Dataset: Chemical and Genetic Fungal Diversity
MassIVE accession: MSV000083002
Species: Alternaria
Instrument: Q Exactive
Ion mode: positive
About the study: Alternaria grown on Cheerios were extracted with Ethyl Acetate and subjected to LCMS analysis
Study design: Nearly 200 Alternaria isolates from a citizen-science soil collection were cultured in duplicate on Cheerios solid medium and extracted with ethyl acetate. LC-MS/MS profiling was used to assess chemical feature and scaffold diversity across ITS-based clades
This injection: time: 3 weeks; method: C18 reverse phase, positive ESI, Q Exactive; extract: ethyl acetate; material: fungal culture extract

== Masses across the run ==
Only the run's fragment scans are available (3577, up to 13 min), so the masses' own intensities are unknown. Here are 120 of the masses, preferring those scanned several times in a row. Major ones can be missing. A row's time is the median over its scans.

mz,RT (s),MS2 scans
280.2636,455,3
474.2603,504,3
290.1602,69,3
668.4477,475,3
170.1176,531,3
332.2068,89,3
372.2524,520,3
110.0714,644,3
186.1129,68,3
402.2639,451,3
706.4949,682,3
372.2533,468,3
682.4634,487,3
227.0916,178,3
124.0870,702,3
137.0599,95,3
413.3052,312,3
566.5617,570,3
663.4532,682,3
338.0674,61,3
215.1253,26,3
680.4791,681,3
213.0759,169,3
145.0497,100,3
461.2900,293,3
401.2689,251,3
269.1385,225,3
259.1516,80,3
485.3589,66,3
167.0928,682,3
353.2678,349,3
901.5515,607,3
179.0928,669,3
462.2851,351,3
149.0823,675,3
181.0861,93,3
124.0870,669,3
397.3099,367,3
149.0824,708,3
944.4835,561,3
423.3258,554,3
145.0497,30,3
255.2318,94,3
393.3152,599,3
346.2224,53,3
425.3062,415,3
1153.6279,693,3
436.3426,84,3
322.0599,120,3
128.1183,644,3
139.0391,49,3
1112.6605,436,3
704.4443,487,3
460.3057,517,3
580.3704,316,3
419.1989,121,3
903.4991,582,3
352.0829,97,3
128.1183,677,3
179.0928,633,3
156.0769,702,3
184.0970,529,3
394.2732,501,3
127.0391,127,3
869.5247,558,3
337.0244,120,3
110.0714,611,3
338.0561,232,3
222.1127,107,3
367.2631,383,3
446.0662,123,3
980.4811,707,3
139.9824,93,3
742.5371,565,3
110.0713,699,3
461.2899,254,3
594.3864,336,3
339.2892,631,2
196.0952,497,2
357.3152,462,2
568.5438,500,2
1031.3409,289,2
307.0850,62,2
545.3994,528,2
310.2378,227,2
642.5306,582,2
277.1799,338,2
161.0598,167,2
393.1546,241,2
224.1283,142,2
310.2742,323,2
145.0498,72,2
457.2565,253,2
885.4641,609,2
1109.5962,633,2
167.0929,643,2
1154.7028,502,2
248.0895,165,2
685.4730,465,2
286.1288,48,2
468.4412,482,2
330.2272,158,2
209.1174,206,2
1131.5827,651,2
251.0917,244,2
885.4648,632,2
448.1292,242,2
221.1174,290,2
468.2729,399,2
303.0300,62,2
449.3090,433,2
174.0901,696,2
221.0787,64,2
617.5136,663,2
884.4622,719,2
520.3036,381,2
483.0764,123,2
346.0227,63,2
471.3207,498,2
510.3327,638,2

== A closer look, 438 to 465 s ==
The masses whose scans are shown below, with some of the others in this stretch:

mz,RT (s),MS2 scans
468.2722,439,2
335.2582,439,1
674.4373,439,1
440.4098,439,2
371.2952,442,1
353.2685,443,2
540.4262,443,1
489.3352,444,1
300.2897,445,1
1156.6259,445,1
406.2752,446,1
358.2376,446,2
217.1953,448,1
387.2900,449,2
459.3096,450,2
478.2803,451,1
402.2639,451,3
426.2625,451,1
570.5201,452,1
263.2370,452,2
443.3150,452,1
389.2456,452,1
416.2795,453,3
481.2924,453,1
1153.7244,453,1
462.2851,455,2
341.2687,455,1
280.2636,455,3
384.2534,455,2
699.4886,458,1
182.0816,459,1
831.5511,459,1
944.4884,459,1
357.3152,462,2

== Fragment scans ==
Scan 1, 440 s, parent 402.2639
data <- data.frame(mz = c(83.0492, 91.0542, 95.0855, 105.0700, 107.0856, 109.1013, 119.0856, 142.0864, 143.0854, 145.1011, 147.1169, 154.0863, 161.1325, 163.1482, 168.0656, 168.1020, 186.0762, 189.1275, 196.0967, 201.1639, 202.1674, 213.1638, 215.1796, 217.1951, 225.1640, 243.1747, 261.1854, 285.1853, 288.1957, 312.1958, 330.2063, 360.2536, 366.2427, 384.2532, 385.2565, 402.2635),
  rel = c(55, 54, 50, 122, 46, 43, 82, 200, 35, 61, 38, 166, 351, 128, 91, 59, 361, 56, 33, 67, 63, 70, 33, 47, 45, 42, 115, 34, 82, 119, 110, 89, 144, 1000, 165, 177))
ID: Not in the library, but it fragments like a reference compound (CCC(C)c1c(O)c(C(=O)C2C3C(C)CC(C)CC3C=CC2C2(C)OC2C)c(O)n1C) offset by -28.0313 = -C2H4. So [M+H]+ of C24H35NO4. Treat the relationship as a lead only.
Assigned peaks: 91.0542 C7H7+; 95.0855 C7H11+; 105.0700 C8H9+; 107.0856 C8H11+; 109.1013 C8H13+; 119.0856 C9H11+; 142.0864 C7H12NO2+; 143.0854 C11H11+; 145.1011 C11H13+; 147.1169 C11H15+; 154.0863 C8H12NO2+; 161.1325 C12H17+; 163.1482 C12H19+; 168.0656 C8H10NO3+; 168.1020 C9H14NO2+; 186.0762 C8H12NO4+; 189.1275 C13H17O+; 196.0967 C10H14NO3+; 201.1639 C15H21+; 213.1638 C16H21+; 215.1796 C16H23+; 217.1951 C16H25+; 225.1640 C17H21+; 243.1747 C17H23O+; 261.1854 C17H25O2+; 285.1853 C19H25O2+; 288.1957 C18H26NO2+; 312.1958 C20H26NO2+ (loss of C4H10O2); 330.2063 C20H28NO3+ (loss of C4H8O); 360.2536 C22H34NO3+ (loss of C2H2O); 366.2427 C24H32NO2+ (loss of 2 H2O); 384.2532 C24H34NO3+ (loss of H2O); 402.2635 precursor

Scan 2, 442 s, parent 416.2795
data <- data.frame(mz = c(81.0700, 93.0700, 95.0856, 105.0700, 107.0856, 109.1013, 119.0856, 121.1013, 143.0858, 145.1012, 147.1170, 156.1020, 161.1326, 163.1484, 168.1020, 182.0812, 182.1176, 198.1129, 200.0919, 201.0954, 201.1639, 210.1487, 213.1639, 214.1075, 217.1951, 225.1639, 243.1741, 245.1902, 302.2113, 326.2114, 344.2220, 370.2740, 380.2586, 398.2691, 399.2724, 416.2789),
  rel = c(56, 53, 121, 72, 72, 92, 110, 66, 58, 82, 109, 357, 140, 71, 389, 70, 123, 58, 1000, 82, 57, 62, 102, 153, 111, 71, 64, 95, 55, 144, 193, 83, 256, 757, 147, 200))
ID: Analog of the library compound (CCC(C)c1c(O)c(C(=O)C2C3C(C)CC(C)CC3C=CC2C2(C)OC2C)c(O)n1C); mass difference -14.0157, -CH2. Ion C25H38NO4+, neutral C25H37NO4. Likely change: one CH2 fewer (demethylated form or lower homolog). The scaffold is a hypothesis.
Assigned peaks: 81.0700 C6H9+; 93.0700 C7H9+; 95.0856 C7H11+; 105.0700 C8H9+; 107.0856 C8H11+; 109.1013 C8H13+; 119.0856 C9H11+; 121.1013 C9H13+; 143.0858 C11H11+; 145.1012 C11H13+; 147.1170 C11H15+; 156.1020 C8H14NO2+; 161.1326 C12H17+; 163.1484 C12H19+; 168.1020 C9H14NO2+; 182.0812 C9H12NO3+; 182.1176 C10H16NO2+; 200.0919 C9H14NO4+; 201.1639 C15H21+; 210.1487 C12H20NO2+; 213.1639 C16H21+; 214.1075 C10H16NO4+; 217.1951 C16H25+; 225.1639 C17H21+; 243.1741 C17H23O+; 302.2113 C19H28NO2+; 326.2114 C21H28NO2+ (loss of C4H10O2); 344.2220 C21H30NO3+ (loss of C4H8O); 370.2740 C24H36NO2+ (loss of CH2O2); 380.2586 C25H34NO2+ (loss of 2 H2O); 398.2691 C25H36NO3+ (loss of H2O); 416.2789 precursor

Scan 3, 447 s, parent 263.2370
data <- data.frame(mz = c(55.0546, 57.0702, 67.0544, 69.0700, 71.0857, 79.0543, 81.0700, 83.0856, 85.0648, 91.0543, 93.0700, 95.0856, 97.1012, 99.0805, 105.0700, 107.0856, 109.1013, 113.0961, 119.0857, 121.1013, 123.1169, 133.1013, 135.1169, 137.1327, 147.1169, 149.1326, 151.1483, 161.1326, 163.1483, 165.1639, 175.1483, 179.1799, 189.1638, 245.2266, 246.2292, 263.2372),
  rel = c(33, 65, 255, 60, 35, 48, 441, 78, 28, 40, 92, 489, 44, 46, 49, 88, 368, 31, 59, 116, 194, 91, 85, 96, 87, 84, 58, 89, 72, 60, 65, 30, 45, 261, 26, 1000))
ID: The ion is C18H31O+. Possibly formed in the source. Estimated probability 1.00.
Assigned peaks: 55.0546 C4H7+; 57.0702 C4H9+; 67.0544 C5H7+; 69.0700 C5H9+; 71.0857 C5H11+; 79.0543 C6H7+; 81.0700 C6H9+; 83.0856 C6H11+; 85.0648 C5H9O+; 91.0543 C7H7+; 93.0700 C7H9+; 95.0856 C7H11+; 97.1012 C7H13+; 99.0805 C6H11O+; 105.0700 C8H9+; 107.0856 C8H11+; 109.1013 C8H13+; 113.0961 C7H13O+; 119.0857 C9H11+; 121.1013 C9H13+; 123.1169 C9H15+; 133.1013 C10H13+; 135.1169 C10H15+; 137.1327 C10H17+; 147.1169 C11H15+; 149.1326 C11H17+; 151.1483 C11H19+; 161.1326 C12H17+; 163.1483 C12H19+; 165.1639 C12H21+ (loss of C6H10O); 175.1483 C13H19+ (loss of C5H12O); 179.1799 C13H23+ (loss of C5H8O); 189.1638 C14H21+ (loss of C4H10O); 245.2266 C18H29+ (loss of H2O); 263.2372 precursor

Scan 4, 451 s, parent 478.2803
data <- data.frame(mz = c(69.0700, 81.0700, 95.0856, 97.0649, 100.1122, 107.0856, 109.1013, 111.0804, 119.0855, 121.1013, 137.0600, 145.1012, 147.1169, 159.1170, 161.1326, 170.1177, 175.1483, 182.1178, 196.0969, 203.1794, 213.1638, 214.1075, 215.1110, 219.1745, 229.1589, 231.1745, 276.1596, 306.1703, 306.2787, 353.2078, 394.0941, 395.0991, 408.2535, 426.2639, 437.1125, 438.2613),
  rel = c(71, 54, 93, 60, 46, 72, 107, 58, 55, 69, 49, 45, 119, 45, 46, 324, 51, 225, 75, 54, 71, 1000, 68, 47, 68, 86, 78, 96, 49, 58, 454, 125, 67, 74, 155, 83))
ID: Low-mass fragments fit 170.1177 C9H16NO2+, 147.1169 C11H15+, 121.1013 C9H13+, 119.0855 C9H11+, 111.0804 C7H11O+, 109.1013 C8H13+, 107.0856 C8H11+, 97.0649 C6H9O+, 95.0856 C7H11+, 81.0700 C6H9+, 69.0700 C5H9+. Formula: undetermined. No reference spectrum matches.

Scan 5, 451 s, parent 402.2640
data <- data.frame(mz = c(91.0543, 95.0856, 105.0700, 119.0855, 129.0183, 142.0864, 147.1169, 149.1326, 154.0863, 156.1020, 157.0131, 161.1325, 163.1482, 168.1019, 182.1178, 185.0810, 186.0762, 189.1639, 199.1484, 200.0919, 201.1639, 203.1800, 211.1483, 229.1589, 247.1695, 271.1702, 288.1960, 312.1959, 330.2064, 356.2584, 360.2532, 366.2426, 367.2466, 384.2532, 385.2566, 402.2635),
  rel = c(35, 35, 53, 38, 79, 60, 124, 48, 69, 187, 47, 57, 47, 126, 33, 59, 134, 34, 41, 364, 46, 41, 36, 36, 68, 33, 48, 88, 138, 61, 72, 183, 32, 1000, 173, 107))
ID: Ion C24H36NO4+, likely [M+H]+ of C24H35NO4; structure open. Estimated probability 0.97.
Assigned peaks: 105.0700 C8H9+; 129.0183 C5H5O4+; 142.0864 C7H12NO2+; 147.1169 C11H15+; 149.1326 C11H17+; 154.0863 C8H12NO2+; 156.1020 C8H14NO2+; 161.1325 C12H17+; 163.1482 C12H19+; 168.1019 C9H14NO2+; 185.0810 C9H13O4+; 186.0762 C8H12NO4+; 199.1484 C15H19+; 200.0919 C9H14NO4+; 201.1639 C15H21+; 203.1800 C15H23+; 247.1695 C16H23O2+; 288.1960 C18H26NO2+; 312.1959 C20H26NO2+ (loss of C4H10O2); 330.2064 C20H28NO3+ (loss of C4H8O); 356.2584 C23H34NO2+ (loss of CH2O2); 360.2532 C22H34NO3+ (loss of C2H2O); 366.2426 C24H32NO2+ (loss of 2 H2O); 384.2532 C24H34NO3+ (loss of H2O); 402.2635 precursor

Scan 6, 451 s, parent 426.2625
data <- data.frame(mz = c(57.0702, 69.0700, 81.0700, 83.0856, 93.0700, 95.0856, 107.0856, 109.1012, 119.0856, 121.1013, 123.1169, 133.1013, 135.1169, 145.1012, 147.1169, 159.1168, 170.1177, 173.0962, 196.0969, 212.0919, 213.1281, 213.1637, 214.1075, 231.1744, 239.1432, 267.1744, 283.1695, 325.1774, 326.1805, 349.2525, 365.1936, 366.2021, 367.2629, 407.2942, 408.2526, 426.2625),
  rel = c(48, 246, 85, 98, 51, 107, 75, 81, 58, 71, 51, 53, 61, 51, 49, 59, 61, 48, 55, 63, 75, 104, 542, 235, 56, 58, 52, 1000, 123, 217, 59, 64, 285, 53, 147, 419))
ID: Best ion formula, uncertain: C26H36NO4+. This scan alone may not settle the call. Estimated probability 0.84.
Assigned peaks: 57.0702 C4H9+; 69.0700 C5H9+; 81.0700 C6H9+; 83.0856 C6H11+; 93.0700 C7H9+; 95.0856 C7H11+; 107.0856 C8H11+; 109.1012 C8H13+; 119.0856 C9H11+; 121.1013 C9H13+; 123.1169 C9H15+; 133.1013 C10H13+; 135.1169 C10H15+; 145.1012 C11H13+; 147.1169 C11H15+; 159.1168 C12H15+; 170.1177 C9H16NO2+; 173.0962 C12H13O+; 196.0969 C10H14NO3+; 212.0919 C10H14NO4+; 213.1281 C15H17O+; 213.1637 C16H21+; 214.1075 C10H16NO4+; 231.1744 C16H23O+; 239.1432 C17H19O+; 267.1744 C19H23O+; 283.1695 C19H23O2+; 349.2525 C25H33O+ (loss of CH3NO3); 367.2629 C25H35O2+ (loss of CHNO2); 408.2526 C26H34NO3+ (loss of H2O); 426.2625 precursor

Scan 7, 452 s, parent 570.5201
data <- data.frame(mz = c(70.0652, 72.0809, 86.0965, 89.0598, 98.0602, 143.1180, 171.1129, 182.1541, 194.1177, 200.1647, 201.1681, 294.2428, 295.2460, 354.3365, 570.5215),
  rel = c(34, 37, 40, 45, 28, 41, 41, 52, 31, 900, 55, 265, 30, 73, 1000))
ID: Candidate ion formulas, none certain: C33H68N3O4+, score 0.14. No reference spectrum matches.

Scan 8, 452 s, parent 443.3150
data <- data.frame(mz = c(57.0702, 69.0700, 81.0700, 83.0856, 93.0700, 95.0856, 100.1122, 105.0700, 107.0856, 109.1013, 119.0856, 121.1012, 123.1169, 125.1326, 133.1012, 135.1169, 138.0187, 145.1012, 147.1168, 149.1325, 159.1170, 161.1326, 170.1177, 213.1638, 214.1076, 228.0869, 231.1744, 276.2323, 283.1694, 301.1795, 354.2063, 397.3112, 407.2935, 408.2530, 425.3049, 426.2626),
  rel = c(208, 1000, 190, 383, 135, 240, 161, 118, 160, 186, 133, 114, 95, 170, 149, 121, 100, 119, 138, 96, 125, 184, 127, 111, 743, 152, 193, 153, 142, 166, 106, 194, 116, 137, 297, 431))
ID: Best ion formula, uncertain: C28H43O4+. Estimated probability 0.62.
Assigned peaks: 57.0702 C4H9+; 69.0700 C5H9+; 81.0700 C6H9+; 83.0856 C6H11+; 93.0700 C7H9+; 95.0856 C7H11+; 105.0700 C8H9+; 107.0856 C8H11+; 109.1013 C8H13+; 119.0856 C9H11+; 121.1012 C9H13+; 123.1169 C9H15+; 125.1326 C9H17+; 133.1012 C10H13+; 135.1169 C10H15+; 145.1012 C11H13+; 147.1168 C11H15+; 149.1325 C11H17+; 159.1170 C12H15+; 161.1326 C12H17+; 213.1638 C16H21+; 231.1744 C16H23O+; 283.1694 C19H23O2+; 301.1795 C19H25O3+; 397.3112 C27H41O2+ (loss of CH2O2); 407.2935 C28H39O2+ (loss of 2 H2O); 425.3049 C28H41O3+ (loss of H2O)

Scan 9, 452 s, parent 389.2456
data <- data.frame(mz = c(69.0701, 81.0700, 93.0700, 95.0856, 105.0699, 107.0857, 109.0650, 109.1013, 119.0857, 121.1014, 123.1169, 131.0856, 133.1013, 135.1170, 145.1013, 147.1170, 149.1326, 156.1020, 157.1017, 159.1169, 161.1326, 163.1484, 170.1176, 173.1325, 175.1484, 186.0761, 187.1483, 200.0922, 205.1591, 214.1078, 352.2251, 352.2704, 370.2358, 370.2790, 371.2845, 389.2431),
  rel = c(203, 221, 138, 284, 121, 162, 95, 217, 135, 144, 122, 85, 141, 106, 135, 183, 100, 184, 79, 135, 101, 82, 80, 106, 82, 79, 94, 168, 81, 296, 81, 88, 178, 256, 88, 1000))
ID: The ion is C25H34NaO2+. Another ion of the same compound would help confirm this. Estimated probability 0.95.
Assigned peaks: 69.0701 C5H9+; 81.0700 C6H9+; 93.0700 C7H9+; 95.0856 C7H11+; 105.0699 C8H9+; 107.0857 C8H11+; 109.0650 C7H9O+; 109.1013 C8H13+; 119.0857 C9H11+; 121.1014 C9H13+; 123.1169 C9H15+; 131.0856 C10H11+; 133.1013 C10H13+; 135.1170 C10H15+; 145.1013 C11H13+; 147.1170 C11H15+; 149.1326 C11H17+; 157.1017 C12H13+; 159.1169 C12H15+; 161.1326 C12H17+; 163.1484 C12H19+; 173.1325 C13H17+; 175.1484 C13H19+; 187.1483 C14H19+; 205.1591 C14H21O+; 389.2431 precursor

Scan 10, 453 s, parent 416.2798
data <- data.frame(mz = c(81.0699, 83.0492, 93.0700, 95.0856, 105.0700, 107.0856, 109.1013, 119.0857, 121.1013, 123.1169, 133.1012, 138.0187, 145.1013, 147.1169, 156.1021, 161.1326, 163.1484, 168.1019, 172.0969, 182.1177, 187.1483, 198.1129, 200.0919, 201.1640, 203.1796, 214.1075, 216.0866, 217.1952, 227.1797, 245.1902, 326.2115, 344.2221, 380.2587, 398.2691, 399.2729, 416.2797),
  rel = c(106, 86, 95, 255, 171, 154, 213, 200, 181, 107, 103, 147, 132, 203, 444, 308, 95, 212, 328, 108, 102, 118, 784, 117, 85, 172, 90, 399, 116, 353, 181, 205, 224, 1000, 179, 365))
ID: Ion C25H38NO4+, likely [M+H]+ of C25H37NO4; structure open. Estimated probability 0.95.
Assigned peaks: 81.0699 C6H9+; 83.0492 C5H7O+; 93.0700 C7H9+; 95.0856 C7H11+; 105.0700 C8H9+; 107.0856 C8H11+; 109.1013 C8H13+; 119.0857 C9H11+; 121.1013 C9H13+; 123.1169 C9H15+; 133.1012 C10H13+; 138.0187 C6H4NO3+; 145.1013 C11H13+; 147.1169 C11H15+; 156.1021 C8H14NO2+; 161.1326 C12H17+; 163.1484 C12H19+; 168.1019 C9H14NO2+; 172.0969 C8H14NO3+; 182.1177 C10H16NO2+; 187.1483 C14H19+; 198.1129 C10H16NO3+; 200.0919 C9H14NO4+; 201.1640 C15H21+; 203.1796 C15H23+; 214.1075 C10H16NO4+; 217.1952 C16H25+; 227.1797 C17H23+; 245.1902 C17H25O+; 326.2115 C21H28NO2+ (loss of C4H10O2); 344.2221 C21H30NO3+ (loss of C4H8O); 380.2587 C25H34NO2+ (loss of 2 H2O); 398.2691 C25H36NO3+ (loss of H2O); 416.2797 precursor
Chance of each structure for C25H37NO4 [M+H]+: CC1CC(C)C2C(C=CC(C3(C)OC3C)C2C(=O)C2=C(O)C(C(C)C)N(C)C2=O)C1: 0.13; none of these: 0.87

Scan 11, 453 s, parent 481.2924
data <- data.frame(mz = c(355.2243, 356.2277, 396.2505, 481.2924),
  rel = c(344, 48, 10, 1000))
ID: Ion C28H42NaO5+, likely [M+Na]+ of C28H42O5; structure open. Estimated probability 0.84. Class: Prenol lipids.
Assigned peaks: 355.2243 C21H32NaO3+; 481.2924 precursor

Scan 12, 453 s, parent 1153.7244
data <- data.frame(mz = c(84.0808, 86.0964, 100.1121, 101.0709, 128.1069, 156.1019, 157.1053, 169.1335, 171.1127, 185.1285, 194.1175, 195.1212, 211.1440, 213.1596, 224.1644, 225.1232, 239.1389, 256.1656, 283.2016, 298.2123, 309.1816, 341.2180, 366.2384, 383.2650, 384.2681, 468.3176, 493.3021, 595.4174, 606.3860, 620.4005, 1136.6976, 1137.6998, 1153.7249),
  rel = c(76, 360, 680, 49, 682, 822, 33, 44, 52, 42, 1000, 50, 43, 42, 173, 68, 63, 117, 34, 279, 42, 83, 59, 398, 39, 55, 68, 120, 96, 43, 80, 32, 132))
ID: Ion C59H97N10O13+, likely [M+H]+ of C59H96N10O13; structure open. Estimated probability 0.71.
Assigned peaks: 84.0808 C5H10N+; 86.0964 C5H12N+; 100.1121 C6H14N+; 101.0709 C4H9N2O+; 128.1069 C7H14NO+; 156.1019 C8H14NO2+; 169.1335 C9H17N2O+; 171.1127 C8H15N2O2+; 185.1285 C9H17N2O2+; 194.1175 C11H16NO2+; 211.1440 C11H19N2O2+; 213.1596 C11H21N2O2+; 224.1644 C13H22NO2+; 225.1232 C11H17N2O3+; 239.1389 C12H19N2O3+; 256.1656 C12H22N3O3+; 298.2123 C15H28N3O3+; 366.2384 C19H32N3O4+; 1136.6976 C59H94N9O13+ (loss of NH3); 1153.7249 precursor

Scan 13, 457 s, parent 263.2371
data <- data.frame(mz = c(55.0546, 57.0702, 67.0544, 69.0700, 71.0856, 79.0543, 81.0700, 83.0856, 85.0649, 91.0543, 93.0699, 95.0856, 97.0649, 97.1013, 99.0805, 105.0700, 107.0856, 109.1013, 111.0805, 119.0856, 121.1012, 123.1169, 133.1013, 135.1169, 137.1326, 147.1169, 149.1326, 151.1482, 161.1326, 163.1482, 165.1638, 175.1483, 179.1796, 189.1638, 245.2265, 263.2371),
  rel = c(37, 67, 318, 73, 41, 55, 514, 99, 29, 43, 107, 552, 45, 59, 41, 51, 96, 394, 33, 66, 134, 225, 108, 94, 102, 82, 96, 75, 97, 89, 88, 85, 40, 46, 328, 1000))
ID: The ion is C18H31O+. Estimated probability 1.00. Class: Fatty Acyls.
Assigned peaks: 55.0546 C4H7+; 57.0702 C4H9+; 67.0544 C5H7+; 69.0700 C5H9+; 71.0856 C5H11+; 79.0543 C6H7+; 81.0700 C6H9+; 83.0856 C6H11+; 85.0649 C5H9O+; 91.0543 C7H7+; 93.0699 C7H9+; 95.0856 C7H11+; 97.0649 C6H9O+; 97.1013 C7H13+; 99.0805 C6H11O+; 105.0700 C8H9+; 107.0856 C8H11+; 109.1013 C8H13+; 111.0805 C7H11O+; 119.0856 C9H11+; 121.1012 C9H13+; 123.1169 C9H15+; 133.1013 C10H13+; 135.1169 C10H15+; 137.1326 C10H17+; 147.1169 C11H15+; 149.1326 C11H17+; 151.1482 C11H19+; 161.1326 C12H17+; 163.1482 C12H19+; 165.1638 C12H21+ (loss of C6H10O); 175.1483 C13H19+ (loss of C5H12O); 179.1796 C13H23+ (loss of C5H8O); 189.1638 C14H21+ (loss of C4H10O); 245.2265 C18H29+ (loss of H2O); 263.2371 precursor

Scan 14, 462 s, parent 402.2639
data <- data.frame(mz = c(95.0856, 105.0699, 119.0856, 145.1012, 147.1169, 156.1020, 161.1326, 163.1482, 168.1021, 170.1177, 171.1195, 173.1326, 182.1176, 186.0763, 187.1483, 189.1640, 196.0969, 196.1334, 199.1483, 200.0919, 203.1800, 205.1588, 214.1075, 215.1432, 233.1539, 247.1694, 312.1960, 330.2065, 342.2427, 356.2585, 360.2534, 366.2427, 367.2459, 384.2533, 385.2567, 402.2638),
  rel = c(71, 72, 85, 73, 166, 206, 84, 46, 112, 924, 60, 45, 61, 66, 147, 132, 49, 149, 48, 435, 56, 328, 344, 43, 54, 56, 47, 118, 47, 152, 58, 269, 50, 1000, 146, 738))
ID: Ion C24H36NO4+, likely [M+H]+ of C24H35NO4; structure open. Estimated probability 0.93.
Assigned peaks: 95.0856 C7H11+; 105.0699 C8H9+; 119.0856 C9H11+; 145.1012 C11H13+; 147.1169 C11H15+; 156.1020 C8H14NO2+; 161.1326 C12H17+; 163.1482 C12H19+; 168.1021 C9H14NO2+; 170.1177 C9H16NO2+; 173.1326 C13H17+; 182.1176 C10H16NO2+; 186.0763 C8H12NO4+; 187.1483 C14H19+; 189.1640 C14H21+; 196.0969 C10H14NO3+; 196.1334 C11H18NO2+; 199.1483 C15H19+; 200.0919 C9H14NO4+; 203.1800 C15H23+; 205.1588 C14H21O+; 214.1075 C10H16NO4+; 215.1432 C15H19O+; 233.1539 C15H21O2+; 247.1694 C16H23O2+; 312.1960 C20H26NO2+ (loss of C4H10O2); 330.2065 C20H28NO3+ (loss of C4H8O); 342.2427 C22H32NO2+ (loss of C2H4O2); 356.2585 C23H34NO2+ (loss of CH2O2); 360.2534 C22H34NO3+ (loss of C2H2O); 366.2427 C24H32NO2+ (loss of 2 H2O); 384.2533 C24H34NO3+ (loss of H2O); 402.2638 precursor

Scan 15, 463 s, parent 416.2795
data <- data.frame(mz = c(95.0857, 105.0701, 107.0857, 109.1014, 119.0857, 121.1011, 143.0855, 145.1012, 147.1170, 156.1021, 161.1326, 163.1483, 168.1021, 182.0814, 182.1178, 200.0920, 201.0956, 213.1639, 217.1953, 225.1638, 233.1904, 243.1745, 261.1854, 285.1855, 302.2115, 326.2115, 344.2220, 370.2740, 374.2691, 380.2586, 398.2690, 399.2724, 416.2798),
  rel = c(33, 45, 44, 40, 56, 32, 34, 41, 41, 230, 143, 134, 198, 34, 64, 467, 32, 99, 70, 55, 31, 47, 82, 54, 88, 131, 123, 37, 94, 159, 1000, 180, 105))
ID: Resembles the [M+H]+ spectrum of a known compound (CCC(C)c1c(O)c(C(=O)C2C3C(C)CC(C)CC3C=CC2C2(C)OC2C)c(O)n1C, m/z 430.2952); the precursor differs by -CH2. So [M+H]+ of C25H37NO4. Probably one CH2 fewer (demethylated form or lower homolog); the site is not known. The link is tentative.
Assigned peaks: 95.0857 C7H11+; 105.0701 C8H9+; 107.0857 C8H11+; 109.1014 C8H13+; 119.0857 C9H11+; 121.1011 C9H13+; 143.0855 C11H11+; 145.1012 C11H13+; 147.1170 C11H15+; 156.1021 C8H14NO2+; 161.1326 C12H17+; 163.1483 C12H19+; 168.1021 C9H14NO2+; 182.0814 C9H12NO3+; 182.1178 C10H16NO2+; 200.0920 C9H14NO4+; 213.1639 C16H21+; 217.1953 C16H25+; 225.1638 C17H21+; 243.1745 C17H23O+; 261.1854 C17H25O2+; 285.1855 C19H25O2+; 302.2115 C19H28NO2+; 326.2115 C21H28NO2+ (loss of C4H10O2); 344.2220 C21H30NO3+ (loss of C4H8O); 370.2740 C24H36NO2+ (loss of CH2O2); 374.2691 C23H36NO3+ (loss of C2H2O); 380.2586 C25H34NO2+ (loss of 2 H2O); 398.2690 C25H36NO3+ (loss of H2O); 416.2798 precursor

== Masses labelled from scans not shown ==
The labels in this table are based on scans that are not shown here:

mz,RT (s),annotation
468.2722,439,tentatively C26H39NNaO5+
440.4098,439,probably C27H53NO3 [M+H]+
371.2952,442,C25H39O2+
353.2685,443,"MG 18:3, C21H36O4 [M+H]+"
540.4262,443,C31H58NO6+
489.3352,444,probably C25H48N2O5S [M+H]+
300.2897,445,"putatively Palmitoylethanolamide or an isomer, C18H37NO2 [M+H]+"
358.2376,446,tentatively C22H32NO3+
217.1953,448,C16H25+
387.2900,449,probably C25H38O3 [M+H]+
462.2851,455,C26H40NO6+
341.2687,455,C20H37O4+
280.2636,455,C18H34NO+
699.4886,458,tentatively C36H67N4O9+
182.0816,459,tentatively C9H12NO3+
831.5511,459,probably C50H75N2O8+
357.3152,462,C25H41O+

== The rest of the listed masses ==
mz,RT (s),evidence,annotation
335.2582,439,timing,probably [M+H-H2O]+ of the molecule that gives 353.2685 (MG 18:3)
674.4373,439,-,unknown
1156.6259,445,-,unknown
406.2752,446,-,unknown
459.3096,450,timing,probably [M+H]+ of the molecule that gives 481.2924 (C28H42O5)
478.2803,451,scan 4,unknown
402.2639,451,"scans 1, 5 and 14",probably C24H35NO4 [M+H]+
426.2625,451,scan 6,tentatively C26H36NO4+
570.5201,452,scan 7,unknown
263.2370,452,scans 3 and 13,C18H31O+
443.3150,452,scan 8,tentatively C28H43O4+
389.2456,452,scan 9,probably C25H34NaO2+
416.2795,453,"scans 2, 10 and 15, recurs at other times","probably C25H37NO4 [M+H]+ (perhaps background, or a peak's tail)"
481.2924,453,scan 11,probably C28H42O5 [M+Na]+
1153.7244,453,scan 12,probably C59H96N10O13 [M+H]+
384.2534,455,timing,probably [M+H-H2O]+ of the molecule that gives 402.2639 (C24H35NO4)
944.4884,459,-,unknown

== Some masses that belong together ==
- At 443 s, 2 masses probably come from one molecule, MG 18:3 (C21H36O4): 353.2685 [M+H]+ and 335.2582 [M+H-H2O]+.
- At 451 s, 2 masses probably come from one molecule, C24H35NO4: 402.2639 [M+H]+ and 384.2534 [M+H-H2O]+.
- At 453 s, 2 masses probably come from one molecule, C28H42O5: 481.2924 [M+Na]+ and 459.3096 [M+H]+.